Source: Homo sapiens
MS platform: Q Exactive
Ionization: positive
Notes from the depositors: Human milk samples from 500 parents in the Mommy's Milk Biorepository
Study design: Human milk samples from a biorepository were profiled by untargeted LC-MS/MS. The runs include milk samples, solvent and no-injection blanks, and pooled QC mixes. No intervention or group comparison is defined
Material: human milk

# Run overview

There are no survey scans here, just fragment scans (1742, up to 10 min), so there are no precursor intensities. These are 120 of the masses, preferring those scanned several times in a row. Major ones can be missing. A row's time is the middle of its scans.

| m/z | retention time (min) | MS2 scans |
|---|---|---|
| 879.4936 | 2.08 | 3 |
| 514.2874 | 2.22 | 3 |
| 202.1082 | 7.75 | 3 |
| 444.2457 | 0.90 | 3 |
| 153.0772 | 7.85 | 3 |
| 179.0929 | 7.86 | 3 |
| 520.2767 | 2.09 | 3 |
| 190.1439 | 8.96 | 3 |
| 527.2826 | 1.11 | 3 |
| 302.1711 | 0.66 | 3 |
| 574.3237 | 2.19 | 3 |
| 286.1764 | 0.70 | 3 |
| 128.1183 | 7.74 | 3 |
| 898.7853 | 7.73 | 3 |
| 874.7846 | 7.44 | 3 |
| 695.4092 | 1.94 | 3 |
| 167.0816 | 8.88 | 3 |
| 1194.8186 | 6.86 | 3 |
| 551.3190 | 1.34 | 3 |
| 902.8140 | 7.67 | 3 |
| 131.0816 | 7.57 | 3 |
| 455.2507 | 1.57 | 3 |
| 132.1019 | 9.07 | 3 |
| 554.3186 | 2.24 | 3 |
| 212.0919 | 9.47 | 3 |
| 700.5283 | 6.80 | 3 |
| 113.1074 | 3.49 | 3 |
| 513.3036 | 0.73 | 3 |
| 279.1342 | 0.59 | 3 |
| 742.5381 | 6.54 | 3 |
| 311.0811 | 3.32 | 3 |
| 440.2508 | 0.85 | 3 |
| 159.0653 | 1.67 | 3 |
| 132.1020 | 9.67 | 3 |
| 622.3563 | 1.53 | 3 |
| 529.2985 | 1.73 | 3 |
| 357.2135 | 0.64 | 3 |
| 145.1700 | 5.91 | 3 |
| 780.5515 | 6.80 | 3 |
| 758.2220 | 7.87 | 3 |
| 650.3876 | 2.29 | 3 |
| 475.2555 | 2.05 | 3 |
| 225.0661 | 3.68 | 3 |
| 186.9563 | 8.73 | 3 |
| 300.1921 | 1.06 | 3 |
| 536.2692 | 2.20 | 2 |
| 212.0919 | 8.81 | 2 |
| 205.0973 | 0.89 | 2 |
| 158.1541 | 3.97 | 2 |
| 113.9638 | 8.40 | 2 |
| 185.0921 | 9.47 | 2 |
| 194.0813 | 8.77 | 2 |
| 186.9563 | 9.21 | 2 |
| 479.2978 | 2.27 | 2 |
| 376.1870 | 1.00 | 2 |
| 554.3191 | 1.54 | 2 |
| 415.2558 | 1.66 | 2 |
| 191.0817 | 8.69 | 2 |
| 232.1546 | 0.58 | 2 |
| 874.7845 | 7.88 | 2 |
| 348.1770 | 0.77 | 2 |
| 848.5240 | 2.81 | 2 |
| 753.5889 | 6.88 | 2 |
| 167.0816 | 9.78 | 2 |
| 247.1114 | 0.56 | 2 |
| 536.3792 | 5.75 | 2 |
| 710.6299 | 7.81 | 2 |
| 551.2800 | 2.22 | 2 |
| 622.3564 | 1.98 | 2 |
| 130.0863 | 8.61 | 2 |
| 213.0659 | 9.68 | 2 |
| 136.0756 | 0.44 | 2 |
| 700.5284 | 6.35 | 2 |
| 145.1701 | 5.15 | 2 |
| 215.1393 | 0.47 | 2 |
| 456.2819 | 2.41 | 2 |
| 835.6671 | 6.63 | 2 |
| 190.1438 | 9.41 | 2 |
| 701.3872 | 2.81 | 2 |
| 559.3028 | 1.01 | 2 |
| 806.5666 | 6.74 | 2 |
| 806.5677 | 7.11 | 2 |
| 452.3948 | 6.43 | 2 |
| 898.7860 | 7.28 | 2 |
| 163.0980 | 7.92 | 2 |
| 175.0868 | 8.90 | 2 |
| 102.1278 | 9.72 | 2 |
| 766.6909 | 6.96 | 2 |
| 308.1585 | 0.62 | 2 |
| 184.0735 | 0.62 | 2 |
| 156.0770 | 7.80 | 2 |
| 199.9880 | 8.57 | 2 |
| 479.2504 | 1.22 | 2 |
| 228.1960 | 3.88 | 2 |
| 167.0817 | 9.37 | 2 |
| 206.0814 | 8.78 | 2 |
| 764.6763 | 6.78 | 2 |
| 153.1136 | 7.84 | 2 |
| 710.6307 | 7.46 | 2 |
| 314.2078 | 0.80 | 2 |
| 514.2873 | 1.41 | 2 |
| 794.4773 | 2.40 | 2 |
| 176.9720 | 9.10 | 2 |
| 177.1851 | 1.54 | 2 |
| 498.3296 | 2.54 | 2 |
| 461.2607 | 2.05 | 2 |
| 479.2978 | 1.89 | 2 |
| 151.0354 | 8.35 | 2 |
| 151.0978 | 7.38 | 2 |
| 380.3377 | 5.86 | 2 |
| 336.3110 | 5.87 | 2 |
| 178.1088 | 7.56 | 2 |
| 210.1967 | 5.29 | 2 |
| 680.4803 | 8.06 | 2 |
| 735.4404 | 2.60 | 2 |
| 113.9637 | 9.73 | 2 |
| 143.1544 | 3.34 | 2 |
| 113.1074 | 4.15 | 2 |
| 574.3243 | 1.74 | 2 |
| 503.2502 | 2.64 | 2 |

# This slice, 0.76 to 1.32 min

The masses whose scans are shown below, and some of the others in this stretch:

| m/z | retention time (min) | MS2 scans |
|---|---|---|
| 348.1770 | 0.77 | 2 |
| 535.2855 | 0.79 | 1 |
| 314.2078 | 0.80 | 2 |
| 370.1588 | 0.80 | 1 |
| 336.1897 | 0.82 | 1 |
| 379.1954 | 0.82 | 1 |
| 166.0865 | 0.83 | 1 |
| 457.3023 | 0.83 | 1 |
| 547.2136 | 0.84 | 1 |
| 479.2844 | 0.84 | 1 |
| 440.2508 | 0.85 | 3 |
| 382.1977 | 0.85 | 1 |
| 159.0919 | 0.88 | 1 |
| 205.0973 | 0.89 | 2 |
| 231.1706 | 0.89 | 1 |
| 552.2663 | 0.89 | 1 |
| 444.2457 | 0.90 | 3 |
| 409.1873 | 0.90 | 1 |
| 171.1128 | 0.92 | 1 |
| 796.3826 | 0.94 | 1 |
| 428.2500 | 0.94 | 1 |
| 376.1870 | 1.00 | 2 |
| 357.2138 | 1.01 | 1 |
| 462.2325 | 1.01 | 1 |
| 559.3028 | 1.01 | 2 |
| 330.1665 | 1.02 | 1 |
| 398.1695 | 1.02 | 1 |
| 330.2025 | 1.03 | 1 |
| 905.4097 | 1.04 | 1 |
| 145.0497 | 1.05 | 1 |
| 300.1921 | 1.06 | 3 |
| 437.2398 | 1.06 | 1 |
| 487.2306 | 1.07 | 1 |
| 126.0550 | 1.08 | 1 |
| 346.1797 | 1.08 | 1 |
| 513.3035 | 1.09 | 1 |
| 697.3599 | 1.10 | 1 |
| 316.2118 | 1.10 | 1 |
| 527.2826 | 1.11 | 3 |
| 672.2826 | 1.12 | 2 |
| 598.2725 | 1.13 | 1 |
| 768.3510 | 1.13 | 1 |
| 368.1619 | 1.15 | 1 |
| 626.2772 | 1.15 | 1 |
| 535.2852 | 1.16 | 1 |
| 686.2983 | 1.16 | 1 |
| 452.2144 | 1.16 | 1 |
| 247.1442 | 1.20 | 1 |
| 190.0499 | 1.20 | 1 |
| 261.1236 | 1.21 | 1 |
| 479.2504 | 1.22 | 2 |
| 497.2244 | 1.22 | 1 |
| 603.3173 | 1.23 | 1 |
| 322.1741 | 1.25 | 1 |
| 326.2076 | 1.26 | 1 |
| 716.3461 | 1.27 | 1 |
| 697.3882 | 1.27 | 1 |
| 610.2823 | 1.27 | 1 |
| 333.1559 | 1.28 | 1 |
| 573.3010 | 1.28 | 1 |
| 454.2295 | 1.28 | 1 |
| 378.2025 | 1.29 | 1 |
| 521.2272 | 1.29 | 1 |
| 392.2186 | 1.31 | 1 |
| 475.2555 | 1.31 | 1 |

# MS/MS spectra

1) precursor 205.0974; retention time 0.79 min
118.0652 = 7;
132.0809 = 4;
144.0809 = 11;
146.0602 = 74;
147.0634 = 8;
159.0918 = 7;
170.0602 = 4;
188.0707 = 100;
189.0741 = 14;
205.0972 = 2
Neutral formula C11H12N2O2 ([M+H]+); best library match Tryptophan, SMILES NC(Cc1c[nH]c2ccccc12)C(=O)O. Could also be O=C(O)CNCc1c[nH]c2ccccc12. Belongs to Indoles and derivatives.
Peaks:
- 118.0652 = C8H8N+ loss of C3H5NO2
- 132.0809 = C9H10N+ loss of C2H3NO2
- 144.0809 = C10H10N+ loss of CH3NO2
- 146.0602 = C9H8NO+ loss of C2H5NO
- 159.0918 = C10H11N2+ loss of CH2O2
- 170.0602 = C11H8NO+ loss of H2O + NH3
- 188.0707 = C11H10NO2+ loss of NH3
- 205.0972 = C11H13N2O2+ (precursor)

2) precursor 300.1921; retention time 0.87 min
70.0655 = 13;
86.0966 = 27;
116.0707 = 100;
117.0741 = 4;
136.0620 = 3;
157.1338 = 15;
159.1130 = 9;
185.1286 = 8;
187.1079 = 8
Likely formula C14H25N3O4 ([M+H]+, ion C14H26N3O4+). Estimated probability 0.99. Likely class: Carboxylic acids and derivatives.
Chance of each structure for C14H25N3O4 [M+H]+:
- Ala-Ile-Pro, CCC(C)C(NC(=O)C(C)N)C(=O)N1CCCC1C(=O)O 0.11
- Ala-Leu-Pro, CC(C)CC(NC(=O)C(C)N)C(=O)N1CCCC1C(=O)O 0.09
- not listed 0.80
Peaks:
- 70.0655 = C4H8N+
- 86.0966 = C5H12N+
- 116.0707 = C5H10NO2+
- 157.1338 = C8H17N2O+
- 159.1130 = C7H15N2O2+
- 185.1286 = C9H17N2O2+
- 187.1079 = C8H15N2O3+

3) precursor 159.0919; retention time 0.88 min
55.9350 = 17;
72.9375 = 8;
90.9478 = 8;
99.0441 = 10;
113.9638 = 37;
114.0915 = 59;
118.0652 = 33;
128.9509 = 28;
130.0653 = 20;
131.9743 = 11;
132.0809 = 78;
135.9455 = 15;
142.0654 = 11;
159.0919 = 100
Best ion formula, uncertain: C10H11N2+.

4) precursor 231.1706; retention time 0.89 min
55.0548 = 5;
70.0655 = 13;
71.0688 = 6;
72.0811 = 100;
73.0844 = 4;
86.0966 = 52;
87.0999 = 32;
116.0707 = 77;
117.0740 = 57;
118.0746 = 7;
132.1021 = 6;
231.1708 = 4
Likely formula C11H22N2O3 ([M+H]+, ion C11H23N2O3+). Estimated probability 0.96. Likely class: Carboxylic acids and derivatives.
Peaks:
- 55.0548 = C4H7+
- 70.0655 = C4H8N+
- 72.0811 = C4H10N+
- 86.0966 = C5H12N+
- 116.0707 = C5H10NO2+
- 132.1021 = C6H14NO2+ loss of C5H9NO
- 231.1708 = C11H23N2O3+ (precursor)

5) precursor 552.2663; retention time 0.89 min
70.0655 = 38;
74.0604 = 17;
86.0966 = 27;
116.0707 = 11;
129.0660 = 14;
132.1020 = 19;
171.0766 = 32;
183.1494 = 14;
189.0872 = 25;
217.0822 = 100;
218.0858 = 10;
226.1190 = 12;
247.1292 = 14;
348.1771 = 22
Low-mass fragments fit 171.0766 C7H11N2O3+, 132.1020 C6H14NO2+, 129.0660 C5H9N2O2+, 116.0707 C5H10NO2+, 86.0966 C5H12N+, 74.0604 C3H8NO+, 70.0655 C4H8N+. Formula candidates: C25H38N5O9+ 0.12. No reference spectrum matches.

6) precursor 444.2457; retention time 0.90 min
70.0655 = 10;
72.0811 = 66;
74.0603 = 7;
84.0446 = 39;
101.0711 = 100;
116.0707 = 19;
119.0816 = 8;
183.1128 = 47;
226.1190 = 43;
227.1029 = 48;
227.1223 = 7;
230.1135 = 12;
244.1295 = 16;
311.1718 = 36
Likely formula C19H33N5O7 ([M+H]+, ion C19H34N5O7+). Estimated probability 0.99. Likely class: Carboxylic acids and derivatives.
Chance of each structure for C19H33N5O7 [M+H]+:
- CC(C)C(N)C(=O)NC(C(=O)NC(CCC(N)=O)C(=O)N1CCCC1C(=O)O)C(C)O (in silico) 0.12
- not listed 0.88
Peaks:
- 70.0655 = C4H8N+
- 72.0811 = C4H10N+
- 74.0603 = C3H8NO+
- 84.0446 = C4H6NO+
- 101.0711 = C4H9N2O+
- 116.0707 = C5H10NO2+
- 119.0816 = C4H11N2O2+
- 183.1128 = C9H15N2O2+
- 226.1190 = C10H16N3O3+
- 227.1029 = C10H15N2O4+
- 230.1135 = C9H16N3O4+
- 244.1295 = C10H18N3O4+
- 311.1718 = C14H23N4O4+

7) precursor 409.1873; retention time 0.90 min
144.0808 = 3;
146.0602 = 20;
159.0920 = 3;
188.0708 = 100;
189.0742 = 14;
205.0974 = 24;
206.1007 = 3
Elutes with scan 1, and the two masses fit one molecule, C11H12N2O2, as [M+H]+ there and [2M+H]+ here. The ion is then C22H25N4O4+.
Peaks:
- 146.0602 = C9H8NO+
- 188.0708 = C11H10NO2+
- 205.0974 = C11H13N2O2+

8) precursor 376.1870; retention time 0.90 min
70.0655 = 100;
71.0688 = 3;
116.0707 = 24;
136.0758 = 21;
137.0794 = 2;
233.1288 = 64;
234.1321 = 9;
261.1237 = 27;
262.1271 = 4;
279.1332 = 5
Likely formula C19H25N3O5 ([M+H]+, ion C19H26N3O5+). Estimated probability 1.00.
Chance of each structure for C19H25N3O5 [M+H]+:
- Pro-Tyr-Pro, O=C(NC(Cc1ccc(O)cc1)C(=O)N1CCCC1C(=O)O)C1CCCN1 0.46
- Tyr-Pro-Pro, NC(Cc1ccc(O)cc1)C(=O)N1CCCC1C(=O)N1CCCC1C(=O)O 0.06
- not listed 0.48
Peaks:
- 70.0655 = C4H8N+
- 116.0707 = C5H10NO2+
- 136.0758 = C8H10NO+
- 233.1288 = C13H17N2O2+
- 261.1237 = C14H17N2O3+
- 279.1332 = C14H19N2O4+ loss of C5H7NO

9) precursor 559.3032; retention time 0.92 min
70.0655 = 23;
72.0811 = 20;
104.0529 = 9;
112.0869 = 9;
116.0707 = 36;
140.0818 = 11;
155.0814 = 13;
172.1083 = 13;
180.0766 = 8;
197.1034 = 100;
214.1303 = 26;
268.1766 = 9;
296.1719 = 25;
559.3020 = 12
Likely formula C23H42N8O6S ([M+H]+, ion C23H43N8O6S+). Estimated probability 0.99. Likely class: Carboxylic acids and derivatives.
Peaks:
- 70.0655 = C4H8N+
- 72.0811 = C4H10N+
- 104.0529 = C4H10NS+
- 112.0869 = C5H10N3+
- 116.0707 = C5H10NO2+
- 140.0818 = C6H10N3O+
- 155.0814 = C7H11N2O2+
- 172.1083 = C7H14N3O2+
- 180.0766 = C8H10N3O2+
- 197.1034 = C8H13N4O2+
- 214.1303 = C8H16N5O2+
- 296.1719 = C13H22N5O3+
- 559.3020 = C23H43N8O6S+ (precursor)

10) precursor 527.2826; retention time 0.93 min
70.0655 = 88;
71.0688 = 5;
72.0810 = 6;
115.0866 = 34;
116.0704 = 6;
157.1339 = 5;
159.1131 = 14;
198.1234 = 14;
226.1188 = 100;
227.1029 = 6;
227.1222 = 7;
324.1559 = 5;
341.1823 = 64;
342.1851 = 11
Likely formula C23H38N6O8 ([M+H]+, ion C23H39N6O8+). Estimated probability 0.99.
Chance of each structure for C23H38N6O8 [M+H]+:
- CC(C)C(NC(=O)C(N)CO)C(=O)N1CCCC1C(=O)NC(CCC(N)=O)C(=O)N1CCCC1C(=O)O (in silico) 0.16
- not listed 0.84
Peaks:
- 70.0655 = C4H8N+
- 72.0810 = C4H10N+
- 115.0866 = C5H11N2O+
- 116.0704 = C5H10NO2+
- 157.1339 = C8H17N2O+
- 159.1131 = C7H15N2O2+
- 198.1234 = C9H16N3O2+
- 226.1188 = C10H16N3O3+
- 227.1029 = C10H15N2O4+
- 324.1559 = C15H22N3O5+
- 341.1823 = C15H25N4O5+

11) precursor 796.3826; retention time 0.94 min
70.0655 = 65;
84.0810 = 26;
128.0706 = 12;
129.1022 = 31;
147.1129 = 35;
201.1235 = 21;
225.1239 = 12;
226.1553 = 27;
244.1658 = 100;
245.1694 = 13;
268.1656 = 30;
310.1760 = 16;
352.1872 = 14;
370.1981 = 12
Low-mass fragments fit 147.1129 C6H15N2O2+, 129.1022 C6H13N2O+, 128.0706 C6H10NO2+, 84.0810 C5H10N+, 70.0655 C4H8N+. Formula: undetermined. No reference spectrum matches.

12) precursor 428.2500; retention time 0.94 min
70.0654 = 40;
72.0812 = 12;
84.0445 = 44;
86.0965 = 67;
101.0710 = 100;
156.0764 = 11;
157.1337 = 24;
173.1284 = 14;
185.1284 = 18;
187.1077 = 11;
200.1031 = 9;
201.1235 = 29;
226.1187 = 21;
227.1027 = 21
Low-mass fragments fit 173.1284 C8H17N2O2+, 157.1337 C8H17N2O+, 101.0710 C4H9N2O+, 86.0965 C5H12N+, 84.0445 C4H6NO+, 72.0812 C4H10N+, 70.0654 C4H8N+. Formula: undetermined. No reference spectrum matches.

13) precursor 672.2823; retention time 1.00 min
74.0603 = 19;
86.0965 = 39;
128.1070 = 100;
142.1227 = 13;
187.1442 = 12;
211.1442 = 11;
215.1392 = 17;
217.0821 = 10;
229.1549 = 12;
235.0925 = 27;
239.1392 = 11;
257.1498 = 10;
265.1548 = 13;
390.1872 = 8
Low-mass fragments fit 142.1227 C8H16NO+, 128.1070 C7H14NO+, 86.0965 C5H12N+, 74.0603 C3H8NO+. Formula candidates: C26H46N3O17+ 0.32. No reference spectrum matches.

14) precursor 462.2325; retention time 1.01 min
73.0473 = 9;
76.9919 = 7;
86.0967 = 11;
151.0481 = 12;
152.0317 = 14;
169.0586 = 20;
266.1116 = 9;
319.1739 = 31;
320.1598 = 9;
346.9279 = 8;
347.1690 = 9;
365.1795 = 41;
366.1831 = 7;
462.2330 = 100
Likely formula C20H33N5O6 ([M+Na]+, ion C20H33N5NaO6+). This ion alone may not settle the call. Estimated probability 0.93.
Peaks:
- 86.0967 = C5H12N+
- 151.0481 = C5H8N2NaO2+
- 152.0317 = C5H7NNaO3+
- 169.0586 = C5H10N2NaO3+
- 266.1116 = C10H17N3NaO4+
- 319.1739 = C14H24N4NaO3+
- 347.1690 = C15H24N4NaO4+
- 365.1795 = C15H26N4NaO5+ loss of C5H7NO
- 462.2330 = C20H33N5NaO6+ (precursor)

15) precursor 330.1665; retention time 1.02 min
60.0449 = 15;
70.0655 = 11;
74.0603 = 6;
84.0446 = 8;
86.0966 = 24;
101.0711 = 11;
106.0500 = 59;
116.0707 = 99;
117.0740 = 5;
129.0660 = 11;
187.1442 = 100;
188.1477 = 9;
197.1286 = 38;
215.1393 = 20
Best ion formula, uncertain: C14H24N3O6+. Estimated probability 0.81.
Peaks:
- 60.0449 = C2H6NO+
- 70.0655 = C4H8N+
- 74.0603 = C3H8NO+
- 84.0446 = C4H6NO+
- 86.0966 = C5H12N+
- 101.0711 = C4H9N2O+
- 106.0500 = C3H8NO3+
- 116.0707 = C5H10NO2+
- 129.0660 = C5H9N2O2+
- 187.1442 = C9H19N2O2+
- 197.1286 = C10H17N2O2+
- 215.1393 = C10H19N2O3+

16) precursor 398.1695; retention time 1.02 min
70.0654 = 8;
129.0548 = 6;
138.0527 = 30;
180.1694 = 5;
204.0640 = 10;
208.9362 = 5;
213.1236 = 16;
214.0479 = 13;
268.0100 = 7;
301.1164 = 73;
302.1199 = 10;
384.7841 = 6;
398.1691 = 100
Elutes with scan 8, and together they fit one molecule, C19H25N3O5, as [M+H]+ there and [M+Na]+ here. [M+Na]+ of C19H25N3O5; a weak lead is Pro-Tyr-Pro, O=C(NC(Cc1ccc(O)cc1)C(=O)N1CCCC1C(=O)O)C1CCCN1 or something close to it. Estimated probability 0.62.
Peaks:
- 70.0654 = C4H8N+
- 129.0548 = C6H9O3+
- 138.0527 = C5H9NNaO2+
- 204.0640 = C9H11NNaO3+
- 213.1236 = C10H17N2O3+
- 214.0479 = C10H9NNaO3+
- 301.1164 = C14H18N2NaO4+ loss of C5H7NO
- 398.1691 = C19H25N3NaO5+ (precursor)

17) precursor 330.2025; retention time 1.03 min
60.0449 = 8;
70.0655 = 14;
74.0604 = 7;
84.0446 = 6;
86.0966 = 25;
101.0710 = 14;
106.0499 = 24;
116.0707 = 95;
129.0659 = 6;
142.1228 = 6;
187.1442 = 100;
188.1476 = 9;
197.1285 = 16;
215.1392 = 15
Likely formula C15H27N3O5 ([M+H]+, ion C15H28N3O5+). Estimated probability 0.97. Likely class: Carboxylic acids and derivatives.
Chance of each structure for C15H27N3O5 [M+H]+:
- Thr-Ile-Pro, CCC(C)C(NC(=O)C(N)C(C)O)C(=O)N1CCCC1C(=O)O 0.17
- Thr-Leu-Pro, CC(C)CC(NC(=O)C(N)C(C)O)C(=O)N1CCCC1C(=O)O 0.09
- not listed 0.74
Peaks:
- 60.0449 = C2H6NO+
- 70.0655 = C4H8N+
- 74.0604 = C3H8NO+
- 84.0446 = C4H6NO+
- 86.0966 = C5H12N+
- 101.0710 = C4H9N2O+
- 106.0499 = C3H8NO3+
- 116.0707 = C5H10NO2+
- 129.0659 = C5H9N2O2+
- 142.1228 = C8H16NO+
- 187.1442 = C9H19N2O2+
- 197.1285 = C10H17N2O2+
- 215.1392 = C10H19N2O3+

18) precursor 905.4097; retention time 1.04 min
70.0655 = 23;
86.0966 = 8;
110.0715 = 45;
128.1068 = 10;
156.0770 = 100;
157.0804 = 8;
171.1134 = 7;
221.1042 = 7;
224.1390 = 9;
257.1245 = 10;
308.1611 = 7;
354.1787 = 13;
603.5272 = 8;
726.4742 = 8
Low-mass fragments fit 171.1134 C8H15N2O2+, 156.0770 C6H10N3O2+, 128.1068 C7H14NO+, 110.0715 C5H8N3+, 86.0966 C5H12N+, 70.0655 C4H8N+. Formula: undetermined. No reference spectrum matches.

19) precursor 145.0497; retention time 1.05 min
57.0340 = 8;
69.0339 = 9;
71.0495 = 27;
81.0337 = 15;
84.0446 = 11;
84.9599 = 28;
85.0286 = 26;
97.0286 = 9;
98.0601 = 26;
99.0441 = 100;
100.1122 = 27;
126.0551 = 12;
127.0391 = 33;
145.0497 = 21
Composition C6H9O4+; not identified further. Possibly formed in the source. Estimated probability 1.00.
Peaks:
- 57.0340 = C3H5O+ loss of C3H4O3
- 69.0339 = C4H5O+ loss of C2H4O3
- 71.0495 = C4H7O+ loss of C2H2O3
- 81.0337 = C5H5O+ loss of CH2O2 + H2O
- 85.0286 = C4H5O2+ loss of C2H4O2
- 97.0286 = C5H5O2+ loss of CH4O2
- 99.0441 = C5H7O2+ loss of CH2O2
- 127.0391 = C6H7O3+ loss of H2O
- 145.0497 = C6H9O4+ (precursor)

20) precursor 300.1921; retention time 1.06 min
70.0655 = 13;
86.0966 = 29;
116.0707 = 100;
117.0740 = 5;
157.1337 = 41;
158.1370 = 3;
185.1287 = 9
Likely formula C14H25N3O4 ([M+H]+, ion C14H26N3O4+). Estimated probability 1.00. Likely class: Carboxylic acids and derivatives.
Chance of each structure for C14H25N3O4 [M+H]+:
- Ala-Ile-Pro, CCC(C)C(NC(=O)C(C)N)C(=O)N1CCCC1C(=O)O 0.11
- Ala-Leu-Pro, CC(C)CC(NC(=O)C(C)N)C(=O)N1CCCC1C(=O)O 0.09
- not listed 0.80
Peaks:
- 70.0655 = C4H8N+
- 86.0966 = C5H12N+
- 116.0707 = C5H10NO2+
- 157.1337 = C8H17N2O+
- 185.1287 = C9H17N2O2+

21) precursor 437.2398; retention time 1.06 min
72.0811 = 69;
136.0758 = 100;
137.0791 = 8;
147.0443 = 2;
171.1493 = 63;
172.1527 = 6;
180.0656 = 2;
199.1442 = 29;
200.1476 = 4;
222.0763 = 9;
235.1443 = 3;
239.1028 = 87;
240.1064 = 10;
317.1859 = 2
Likely formula C21H32N4O6 ([M+H]+, ion C21H33N4O6+). Estimated probability 0.87.
Chance of each structure for C21H32N4O6 [M+H]+:
- CC(C)C(N)C(=O)NC(C(=O)NC(Cc1ccc(O)cc1)C(=O)NCC(=O)O)C(C)C (in silico) 0.09
- CC(C)C(N)C(=O)NC(C(=O)NCC(=O)NC(Cc1ccc(O)cc1)C(=O)O)C(C)C (in silico) 0.04
- not listed 0.87
Peaks:
- 72.0811 = C4H10N+
- 136.0758 = C8H10NO+
- 171.1493 = C9H19N2O+
- 199.1442 = C10H19N2O2+
- 222.0763 = C11H12NO4+
- 239.1028 = C11H15N2O4+

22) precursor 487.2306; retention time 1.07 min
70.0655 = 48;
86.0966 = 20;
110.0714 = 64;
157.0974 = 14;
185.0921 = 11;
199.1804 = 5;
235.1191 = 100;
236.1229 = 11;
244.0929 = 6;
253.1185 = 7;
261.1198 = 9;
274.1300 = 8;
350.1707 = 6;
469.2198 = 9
Likely formula C23H30N6O6 ([M+H]+, ion C23H31N6O6+). Estimated probability 0.84. Likely class: Polypeptides.
Peaks:
- 70.0655 = C4H8N+
- 86.0966 = C5H12N+
- 110.0714 = C5H8N3+
- 157.0974 = C7H13N2O2+
- 185.0921 = C8H13N2O3+
- 199.1804 = C11H23N2O+
- 235.1191 = C11H15N4O2+
- 244.0929 = C9H14N3O5+
- 253.1185 = C12H17N2O4+
- 261.1198 = C9H17N4O5+
- 274.1300 = C13H16N5O2+
- 350.1707 = C17H24N3O5+
- 469.2198 = C23H29N6O5+ loss of H2O

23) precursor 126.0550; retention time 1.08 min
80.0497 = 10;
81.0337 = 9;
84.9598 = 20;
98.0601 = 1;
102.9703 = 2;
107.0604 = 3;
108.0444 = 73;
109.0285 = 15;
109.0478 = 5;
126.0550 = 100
Composition C6H8NO2+; not identified further. Estimated probability 1.00. Likely class: Phenols.
Peaks:
- 80.0497 = C5H6N+ loss of CH2O2
- 81.0337 = C5H5O+ loss of CH3NO
- 108.0444 = C6H6NO+ loss of H2O
- 109.0285 = C6H5O2+ loss of NH3
- 126.0550 = C6H8NO2+ (precursor)

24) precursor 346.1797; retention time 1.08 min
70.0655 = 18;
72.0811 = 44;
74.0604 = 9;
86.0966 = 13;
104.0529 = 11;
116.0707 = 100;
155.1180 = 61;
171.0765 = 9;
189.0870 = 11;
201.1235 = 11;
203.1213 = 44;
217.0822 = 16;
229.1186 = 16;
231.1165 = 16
[M+H]+ of C15H27N3O4S; a weak lead is Val-Met-Pro, CSCCC(NC(=O)C(N)C(C)C)C(=O)N1CCCC1C(=O)O or something close to it. Estimated probability 0.61. Likely class: Carboxylic acids and derivatives.
Peaks:
- 70.0655 = C4H8N+
- 72.0811 = C4H10N+
- 74.0604 = C3H8NO+
- 86.0966 = C5H12N+
- 104.0529 = C4H10NS+
- 116.0707 = C5H10NO2+
- 155.1180 = C8H15N2O+
- 171.0765 = C7H11N2O3+
- 189.0870 = C7H13N2O4+
- 201.1235 = C9H17N2O3+
- 203.1213 = C9H19N2OS+
- 229.1186 = C10H17N2O4+
- 231.1165 = C10H19N2O2S+

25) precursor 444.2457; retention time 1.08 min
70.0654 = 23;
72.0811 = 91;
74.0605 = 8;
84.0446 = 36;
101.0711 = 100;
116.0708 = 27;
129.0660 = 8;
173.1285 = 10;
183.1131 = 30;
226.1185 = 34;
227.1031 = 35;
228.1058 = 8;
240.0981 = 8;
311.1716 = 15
Likely formula C19H33N5O7 ([M+H]+, ion C19H34N5O7+). Estimated probability 0.99. Likely class: Carboxylic acids and derivatives.
Chance of each structure for C19H33N5O7 [M+H]+:
- CC(C)C(N)C(=O)NC(C(=O)NC(CCC(N)=O)C(=O)N1CCCC1C(=O)O)C(C)O (in silico) 0.12
- not listed 0.88
Peaks:
- 70.0654 = C4H8N+
- 72.0811 = C4H10N+
- 74.0605 = C3H8NO+
- 84.0446 = C4H6NO+
- 101.0711 = C4H9N2O+
- 116.0708 = C5H10NO2+
- 129.0660 = C5H9N2O2+
- 173.1285 = C8H17N2O2+
- 183.1131 = C9H15N2O2+
- 226.1185 = C10H16N3O3+
- 227.1031 = C10H15N2O4+
- 240.0981 = C10H14N3O4+
- 311.1716 = C14H23N4O4+

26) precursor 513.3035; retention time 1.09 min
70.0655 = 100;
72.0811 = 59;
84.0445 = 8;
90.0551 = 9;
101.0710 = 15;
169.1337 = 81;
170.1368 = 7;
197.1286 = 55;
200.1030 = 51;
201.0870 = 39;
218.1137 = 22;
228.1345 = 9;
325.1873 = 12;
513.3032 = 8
Likely formula C23H40N6O7 ([M+H]+, ion C23H41N6O7+). Estimated probability 0.99. Likely class: Polypeptides.
Chance of each structure for C23H40N6O7 [M+H]+:
- CC(NC(=O)C(CCC(N)=O)NC(=O)C(NC(=O)C1CCCN1C(=O)C(N)C(C)C)C(C)C)C(=O)O (in silico) 0.18
- not listed 0.82
Peaks:
- 70.0655 = C4H8N+
- 72.0811 = C4H10N+
- 84.0445 = C4H6NO+
- 90.0551 = C3H8NO2+
- 101.0710 = C4H9N2O+
- 169.1337 = C9H17N2O+
- 197.1286 = C10H17N2O2+
- 200.1030 = C8H14N3O3+
- 201.0870 = C8H13N2O4+
- 218.1137 = C8H16N3O4+
- 228.1345 = C10H18N3O3+
- 325.1873 = C15H25N4O4+
- 513.3032 = C23H41N6O7+ (precursor)

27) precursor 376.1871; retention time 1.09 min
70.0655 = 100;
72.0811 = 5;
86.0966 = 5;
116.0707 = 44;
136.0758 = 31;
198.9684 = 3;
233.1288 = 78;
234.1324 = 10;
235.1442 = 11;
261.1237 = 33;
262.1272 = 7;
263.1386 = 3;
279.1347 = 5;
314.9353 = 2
Elutes with scan 16, and together they fit one molecule, C19H25N3O5, as [M+Na]+ there and [M+H]+ here. The ion is then C19H26N3O5+.
Chance of each structure for C19H25N3O5 [M+H]+:
- Pro-Tyr-Pro, O=C(NC(Cc1ccc(O)cc1)C(=O)N1CCCC1C(=O)O)C1CCCN1 0.46
- Tyr-Pro-Pro, NC(Cc1ccc(O)cc1)C(=O)N1CCCC1C(=O)N1CCCC1C(=O)O 0.06
- not listed 0.48
Peaks:
- 70.0655 = C4H8N+
- 72.0811 = C4H10N+
- 86.0966 = C5H12N+
- 116.0707 = C5H10NO2+
- 136.0758 = C8H10NO+
- 233.1288 = C13H17N2O2+
- 235.1442 = C13H19N2O2+
- 261.1237 = C14H17N2O3+
- 279.1347 = C14H19N2O4+ loss of C5H7NO

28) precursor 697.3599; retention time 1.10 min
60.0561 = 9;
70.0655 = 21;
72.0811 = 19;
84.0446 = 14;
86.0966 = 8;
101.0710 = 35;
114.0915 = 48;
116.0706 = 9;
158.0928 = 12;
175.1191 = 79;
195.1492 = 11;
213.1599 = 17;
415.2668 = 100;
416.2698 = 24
Low-mass fragments fit 158.0928 C6H12N3O2+, 116.0706 C5H10NO2+, 114.0915 C6H12NO+, 101.0710 C4H9N2O+, 86.0966 C5H12N+, 84.0446 C4H6NO+, 72.0811 C4H10N+, 70.0655 C4H8N+. Formula: undetermined. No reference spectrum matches.

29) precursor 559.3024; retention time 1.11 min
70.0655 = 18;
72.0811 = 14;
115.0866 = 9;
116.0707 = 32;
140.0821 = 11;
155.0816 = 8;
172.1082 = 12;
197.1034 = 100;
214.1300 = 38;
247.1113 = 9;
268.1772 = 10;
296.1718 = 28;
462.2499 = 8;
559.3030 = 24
Likely formula C23H42N8O6S ([M+H]+, ion C23H43N8O6S+). Estimated probability 0.98. Likely class: Carboxylic acids and derivatives.
Peaks:
- 70.0655 = C4H8N+
- 72.0811 = C4H10N+
- 115.0866 = C5H11N2O+
- 116.0707 = C5H10NO2+
- 140.0821 = C6H10N3O+
- 155.0816 = C7H11N2O2+
- 172.1082 = C7H14N3O2+
- 197.1034 = C8H13N4O2+
- 214.1300 = C8H16N5O2+
- 268.1772 = C12H22N5O2+
- 296.1718 = C13H22N5O3+
- 462.2499 = C18H36N7O5S+ loss of C5H7NO
- 559.3030 = C23H43N8O6S+ (precursor)

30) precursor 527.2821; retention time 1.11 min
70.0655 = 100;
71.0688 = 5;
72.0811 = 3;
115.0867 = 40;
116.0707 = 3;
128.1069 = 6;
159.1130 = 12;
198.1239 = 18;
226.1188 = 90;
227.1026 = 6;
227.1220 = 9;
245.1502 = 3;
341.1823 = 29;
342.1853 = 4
Likely formula C23H38N6O8 ([M+H]+, ion C23H39N6O8+). Estimated probability 0.99.
Chance of each structure for C23H38N6O8 [M+H]+:
- CC(C)C(NC(=O)C(N)CO)C(=O)N1CCCC1C(=O)NC(CCC(N)=O)C(=O)N1CCCC1C(=O)O (in silico) 0.16
- not listed 0.84
Peaks:
- 70.0655 = C4H8N+
- 115.0867 = C5H11N2O+
- 128.1069 = C7H14NO+
- 159.1130 = C7H15N2O2+
- 198.1239 = C9H16N3O2+
- 226.1188 = C10H16N3O3+
- 227.1026 = C10H15N2O4+
- 341.1823 = C15H25N4O5+

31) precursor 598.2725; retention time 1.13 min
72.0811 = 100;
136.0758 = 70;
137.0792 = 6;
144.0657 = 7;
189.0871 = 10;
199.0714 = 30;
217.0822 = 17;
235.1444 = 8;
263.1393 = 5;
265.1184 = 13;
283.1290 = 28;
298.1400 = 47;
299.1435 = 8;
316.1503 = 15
Low-mass fragments fit 144.0657 C6H10NO3+, 136.0758 C8H10NO+, 72.0811 C4H10N+. Formula: undetermined. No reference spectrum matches.

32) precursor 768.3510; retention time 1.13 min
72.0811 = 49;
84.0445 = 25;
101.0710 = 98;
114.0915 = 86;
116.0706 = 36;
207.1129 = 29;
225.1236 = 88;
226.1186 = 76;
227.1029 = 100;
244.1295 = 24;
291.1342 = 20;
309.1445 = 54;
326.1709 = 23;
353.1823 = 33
Low-mass fragments fit 116.0706 C5H10NO2+, 114.0915 C6H12NO+, 101.0710 C4H9N2O+, 84.0445 C4H6NO+, 72.0811 C4H10N+. Formula: undetermined. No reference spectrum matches.

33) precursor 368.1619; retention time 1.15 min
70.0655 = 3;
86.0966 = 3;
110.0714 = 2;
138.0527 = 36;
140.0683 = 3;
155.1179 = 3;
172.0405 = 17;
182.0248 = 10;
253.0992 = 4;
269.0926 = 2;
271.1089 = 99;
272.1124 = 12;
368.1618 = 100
Elutes with scan 24, and the two masses fit one molecule, C15H27N3O4S, as [M+H]+ there and [M+Na]+ here. That would make the ion C15H27N3NaO4S+.
Chance of each structure for C15H27N3O4S [M+Na]+:
- Val-Met-Pro, CSCCC(NC(=O)C(N)C(C)C)C(=O)N1CCCC1C(=O)O 0.11
- Met-Val-Pro, CSCCC(N)C(=O)NC(C(=O)N1CCCC1C(=O)O)C(C)C 0.08
- CCC(C)C(NC(=O)C(N)CSC)C(=O)N1CCCC1C(=O)O (in silico) 0.03
- CSCC(N)C(=O)NC(CC(C)C)C(=O)N1CCCC1C(=O)O (in silico) 0.03
- not listed 0.75
Peaks:
- 138.0527 = C5H9NNaO2+
- 253.0992 = C10H18N2NaO2S+
- 271.1089 = C10H20N2NaO3S+ loss of C5H7NO
- 368.1618 = C15H27N3NaO4S+ (precursor)

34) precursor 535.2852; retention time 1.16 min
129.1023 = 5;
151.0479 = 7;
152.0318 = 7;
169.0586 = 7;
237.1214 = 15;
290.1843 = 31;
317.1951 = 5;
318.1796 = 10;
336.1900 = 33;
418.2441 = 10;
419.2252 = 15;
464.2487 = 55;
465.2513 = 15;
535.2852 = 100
Elutes with scan 26, and the two masses fit one molecule, C23H40N6O7, as [M+H]+ there and [M+Na]+ here. That would make the ion C23H40N6NaO7+.
Peaks:
- 129.1023 = C6H13N2O+
- 151.0479 = C5H8N2NaO2+
- 152.0318 = C5H7NNaO3+
- 169.0586 = C5H10N2NaO3+
- 237.1214 = C10H18N2NaO3+
- 290.1843 = C14H25N3NaO2+
- 317.1951 = C15H26N4NaO2+
- 318.1796 = C15H25N3NaO3+
- 336.1900 = C15H27N3NaO4+
- 419.2252 = C16H31N6O7+
- 464.2487 = C20H35N5NaO6+ loss of C3H5NO
- 535.2852 = C23H40N6NaO7+ (precursor)

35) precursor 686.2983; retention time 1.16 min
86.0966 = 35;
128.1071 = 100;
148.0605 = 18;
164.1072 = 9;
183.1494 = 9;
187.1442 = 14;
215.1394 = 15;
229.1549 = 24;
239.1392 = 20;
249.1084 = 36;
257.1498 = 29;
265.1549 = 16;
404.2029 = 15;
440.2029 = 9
Low-mass fragments fit 164.1072 C10H14NO+, 148.0605 C5H10NO4+, 128.1071 C7H14NO+, 86.0966 C5H12N+. Formula candidates: C27H48N3O17+ 0.35. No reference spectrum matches.

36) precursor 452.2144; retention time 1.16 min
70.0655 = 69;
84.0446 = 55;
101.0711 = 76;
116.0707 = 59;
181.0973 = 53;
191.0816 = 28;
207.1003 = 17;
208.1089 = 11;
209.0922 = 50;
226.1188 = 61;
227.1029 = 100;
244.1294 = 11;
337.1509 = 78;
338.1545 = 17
Likely formula C20H29N5O7 ([M+H]+, ion C20H30N5O7+). Estimated probability 0.93. Likely class: Polypeptides.
Chance of each structure:
- NC(=O)CCC(NC(=O)C1CCCN1C(=O)C1CCC(=O)N1)C(=O)N1CCCC1C(=O)O as [M+H]+ (in silico) 0.14
- NC(=O)CCC(NC(=O)C1CCCN1C(=O)C(N)CCC(=O)O)C(=O)N1CCCC1C(=O)O as [M+H-H2O]+ (in silico) 0.03
- not listed 0.83
Peaks:
- 70.0655 = C4H8N+
- 84.0446 = C4H6NO+
- 101.0711 = C4H9N2O+
- 116.0707 = C5H10NO2+
- 181.0973 = C9H13N2O2+
- 191.0816 = C10H11N2O2+
- 207.1003 = C10H13N3O2+•
- 208.1089 = C10H14N3O2+
- 209.0922 = C10H13N2O3+
- 226.1188 = C10H16N3O3+
- 227.1029 = C10H15N2O4+
- 244.1294 = C10H18N3O4+
- 337.1509 = C15H21N4O5+

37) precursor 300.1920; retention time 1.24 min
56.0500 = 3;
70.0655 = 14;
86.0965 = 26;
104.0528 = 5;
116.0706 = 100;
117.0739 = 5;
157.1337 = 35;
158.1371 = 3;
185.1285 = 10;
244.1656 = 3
Likely formula C14H25N3O4 ([M+H]+, ion C14H26N3O4+). Estimated probability 0.99. Likely class: Carboxylic acids and derivatives.
Chance of each structure for C14H25N3O4 [M+H]+:
- Ala-Ile-Pro, CCC(C)C(NC(=O)C(C)N)C(=O)N1CCCC1C(=O)O 0.11
- Ala-Leu-Pro, CC(C)CC(NC(=O)C(C)N)C(=O)N1CCCC1C(=O)O 0.09
- not listed 0.80
Peaks:
- 70.0655 = C4H8N+
- 86.0965 = C5H12N+
- 116.0706 = C5H10NO2+
- 157.1337 = C8H17N2O+
- 185.1285 = C9H17N2O2+

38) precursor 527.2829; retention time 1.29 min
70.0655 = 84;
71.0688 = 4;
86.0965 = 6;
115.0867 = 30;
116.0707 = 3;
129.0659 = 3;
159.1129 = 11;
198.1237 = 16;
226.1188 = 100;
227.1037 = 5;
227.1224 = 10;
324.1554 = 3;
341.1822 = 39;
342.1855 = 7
Likely formula C23H38N6O8 ([M+H]+, ion C23H39N6O8+). Estimated probability 1.00.
Chance of each structure for C23H38N6O8 [M+H]+:
- CC(C)C(NC(=O)C(N)CO)C(=O)N1CCCC1C(=O)NC(CCC(N)=O)C(=O)N1CCCC1C(=O)O (in silico) 0.16
- not listed 0.84
Peaks:
- 70.0655 = C4H8N+
- 86.0965 = C5H12N+
- 115.0867 = C5H11N2O+
- 159.1129 = C7H15N2O2+
- 198.1237 = C9H16N3O2+
- 226.1188 = C10H16N3O3+
- 341.1822 = C15H25N4O5+

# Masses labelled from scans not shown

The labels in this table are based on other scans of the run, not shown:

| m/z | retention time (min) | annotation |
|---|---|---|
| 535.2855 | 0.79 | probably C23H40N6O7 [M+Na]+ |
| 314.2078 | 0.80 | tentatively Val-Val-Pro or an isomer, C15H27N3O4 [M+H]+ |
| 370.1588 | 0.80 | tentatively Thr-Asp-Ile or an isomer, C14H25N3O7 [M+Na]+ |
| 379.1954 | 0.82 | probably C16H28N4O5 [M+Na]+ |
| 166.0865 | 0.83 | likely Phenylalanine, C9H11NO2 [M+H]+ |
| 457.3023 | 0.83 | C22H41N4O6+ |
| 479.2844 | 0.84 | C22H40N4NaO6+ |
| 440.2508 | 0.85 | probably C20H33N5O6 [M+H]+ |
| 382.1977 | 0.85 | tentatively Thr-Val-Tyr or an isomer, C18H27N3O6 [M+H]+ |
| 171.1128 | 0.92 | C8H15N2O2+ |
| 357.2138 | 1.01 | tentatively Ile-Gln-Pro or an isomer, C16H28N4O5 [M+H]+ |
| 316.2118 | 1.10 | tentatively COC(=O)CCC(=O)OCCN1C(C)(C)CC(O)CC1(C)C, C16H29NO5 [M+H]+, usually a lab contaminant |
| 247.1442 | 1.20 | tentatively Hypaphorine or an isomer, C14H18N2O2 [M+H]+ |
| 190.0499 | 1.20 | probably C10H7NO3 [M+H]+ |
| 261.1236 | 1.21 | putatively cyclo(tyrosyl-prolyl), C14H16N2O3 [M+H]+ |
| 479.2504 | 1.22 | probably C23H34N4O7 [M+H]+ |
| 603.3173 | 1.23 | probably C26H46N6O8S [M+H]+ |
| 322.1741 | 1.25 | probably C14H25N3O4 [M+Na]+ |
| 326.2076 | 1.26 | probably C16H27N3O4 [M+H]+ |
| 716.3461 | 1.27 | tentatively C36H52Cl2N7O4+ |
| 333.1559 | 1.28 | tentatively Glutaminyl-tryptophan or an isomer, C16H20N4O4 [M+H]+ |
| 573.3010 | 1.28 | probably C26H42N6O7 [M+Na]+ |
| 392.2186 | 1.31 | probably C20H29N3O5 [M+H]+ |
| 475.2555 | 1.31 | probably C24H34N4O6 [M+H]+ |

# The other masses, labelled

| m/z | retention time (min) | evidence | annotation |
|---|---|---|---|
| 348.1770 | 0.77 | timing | probably [M+H]+ of the molecule that gives 370.1588 (tentatively Thr-Asp-Ile or an isomer) |
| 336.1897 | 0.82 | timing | probably [M+Na]+ of the molecule that gives 314.2078 (tentatively Val-Val-Pro or an isomer) |
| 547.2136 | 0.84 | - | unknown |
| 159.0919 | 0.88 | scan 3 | tentatively C10H11N2+ |
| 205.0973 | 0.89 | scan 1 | putatively Tryptophan or an isomer, C11H12N2O2 [M+H]+ |
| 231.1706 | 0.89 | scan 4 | probably C11H22N2O3 [M+H]+ |
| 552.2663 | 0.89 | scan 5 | unknown |
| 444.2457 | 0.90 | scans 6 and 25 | probably C19H33N5O7 [M+H]+ |
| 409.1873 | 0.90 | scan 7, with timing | probably [2M+H]+ of the molecule that gives 205.0973 (putatively Tryptophan or an isomer) |
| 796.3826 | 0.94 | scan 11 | unknown |
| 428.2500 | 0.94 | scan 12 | unknown |
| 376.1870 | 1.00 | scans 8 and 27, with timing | probably [M+H]+ of the molecule that gives 398.1695 (tentatively Pro-Tyr-Pro or an isomer) |
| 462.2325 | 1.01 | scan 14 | probably C20H33N5O6 [M+Na]+ |
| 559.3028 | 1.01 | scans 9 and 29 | probably C23H42N8O6S [M+H]+ |
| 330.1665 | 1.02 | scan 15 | tentatively C14H24N3O6+ |
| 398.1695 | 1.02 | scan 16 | tentatively Pro-Tyr-Pro or an isomer, C19H25N3O5 [M+Na]+ |
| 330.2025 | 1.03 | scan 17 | probably C15H27N3O5 [M+H]+ |
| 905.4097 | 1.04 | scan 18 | unknown |
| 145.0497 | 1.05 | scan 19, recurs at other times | C6H9O4+ (perhaps background, or a peak's tail) |
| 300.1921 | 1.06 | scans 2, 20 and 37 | probably C14H25N3O4 [M+H]+ |
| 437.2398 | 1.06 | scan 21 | probably C21H32N4O6 [M+H]+ |
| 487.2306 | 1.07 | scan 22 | probably C23H30N6O6 [M+H]+ |
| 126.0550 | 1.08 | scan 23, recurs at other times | C6H8NO2+ (perhaps background, or a peak's tail) |
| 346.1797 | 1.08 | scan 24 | tentatively Val-Met-Pro or an isomer, C15H27N3O4S [M+H]+ |
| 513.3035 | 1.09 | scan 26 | probably C23H40N6O7 [M+H]+ |
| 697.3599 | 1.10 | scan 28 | unknown |
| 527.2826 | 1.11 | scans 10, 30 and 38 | probably C23H38N6O8 [M+H]+ |
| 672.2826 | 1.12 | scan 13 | unknown |
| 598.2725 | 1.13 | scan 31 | unknown |
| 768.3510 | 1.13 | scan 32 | unknown |
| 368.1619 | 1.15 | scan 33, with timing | probably [M+Na]+ of the molecule that gives 346.1797 (tentatively Val-Met-Pro or an isomer) |
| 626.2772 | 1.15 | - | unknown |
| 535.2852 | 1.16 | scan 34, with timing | probably [M+Na]+ of the molecule that gives 513.3035 (C23H40N6O7) |
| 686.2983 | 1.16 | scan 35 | unknown |
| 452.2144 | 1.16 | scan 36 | probably C20H29N5O7 [M+H]+ |
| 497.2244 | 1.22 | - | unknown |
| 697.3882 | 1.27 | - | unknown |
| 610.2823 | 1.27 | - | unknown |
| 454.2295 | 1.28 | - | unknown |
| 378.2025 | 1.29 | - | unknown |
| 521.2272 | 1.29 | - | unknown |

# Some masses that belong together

- At 0.80 min, 2 masses probably come from one molecule, tentatively Val-Val-Pro or an isomer (C15H27N3O4): 314.2078 [M+H]+ and 336.1897 [M+Na]+.
- At 0.80 min, 2 masses probably come from one molecule, tentatively Thr-Asp-Ile or an isomer (C14H25N3O7): 370.1588 [M+Na]+ and 348.1770 [M+H]+.
- At 0.89 min, 2 masses probably come from one molecule, putatively Tryptophan or an isomer (C11H12N2O2): 205.0973 [M+H]+ and 409.1873 [2M+H]+.
- At 1.02 min, 2 masses probably come from one molecule, tentatively Pro-Tyr-Pro or an isomer (C19H25N3O5): 398.1695 [M+Na]+ and 376.1870 [M+H]+.
- At 1.08 min, 2 masses probably come from one molecule, tentatively Val-Met-Pro or an isomer (C15H27N3O4S): 346.1797 [M+H]+ and 368.1619 [M+Na]+.
- At 1.09 min, 2 masses probably come from one molecule, C23H40N6O7: 513.3035 [M+H]+ and 535.2852 [M+Na]+.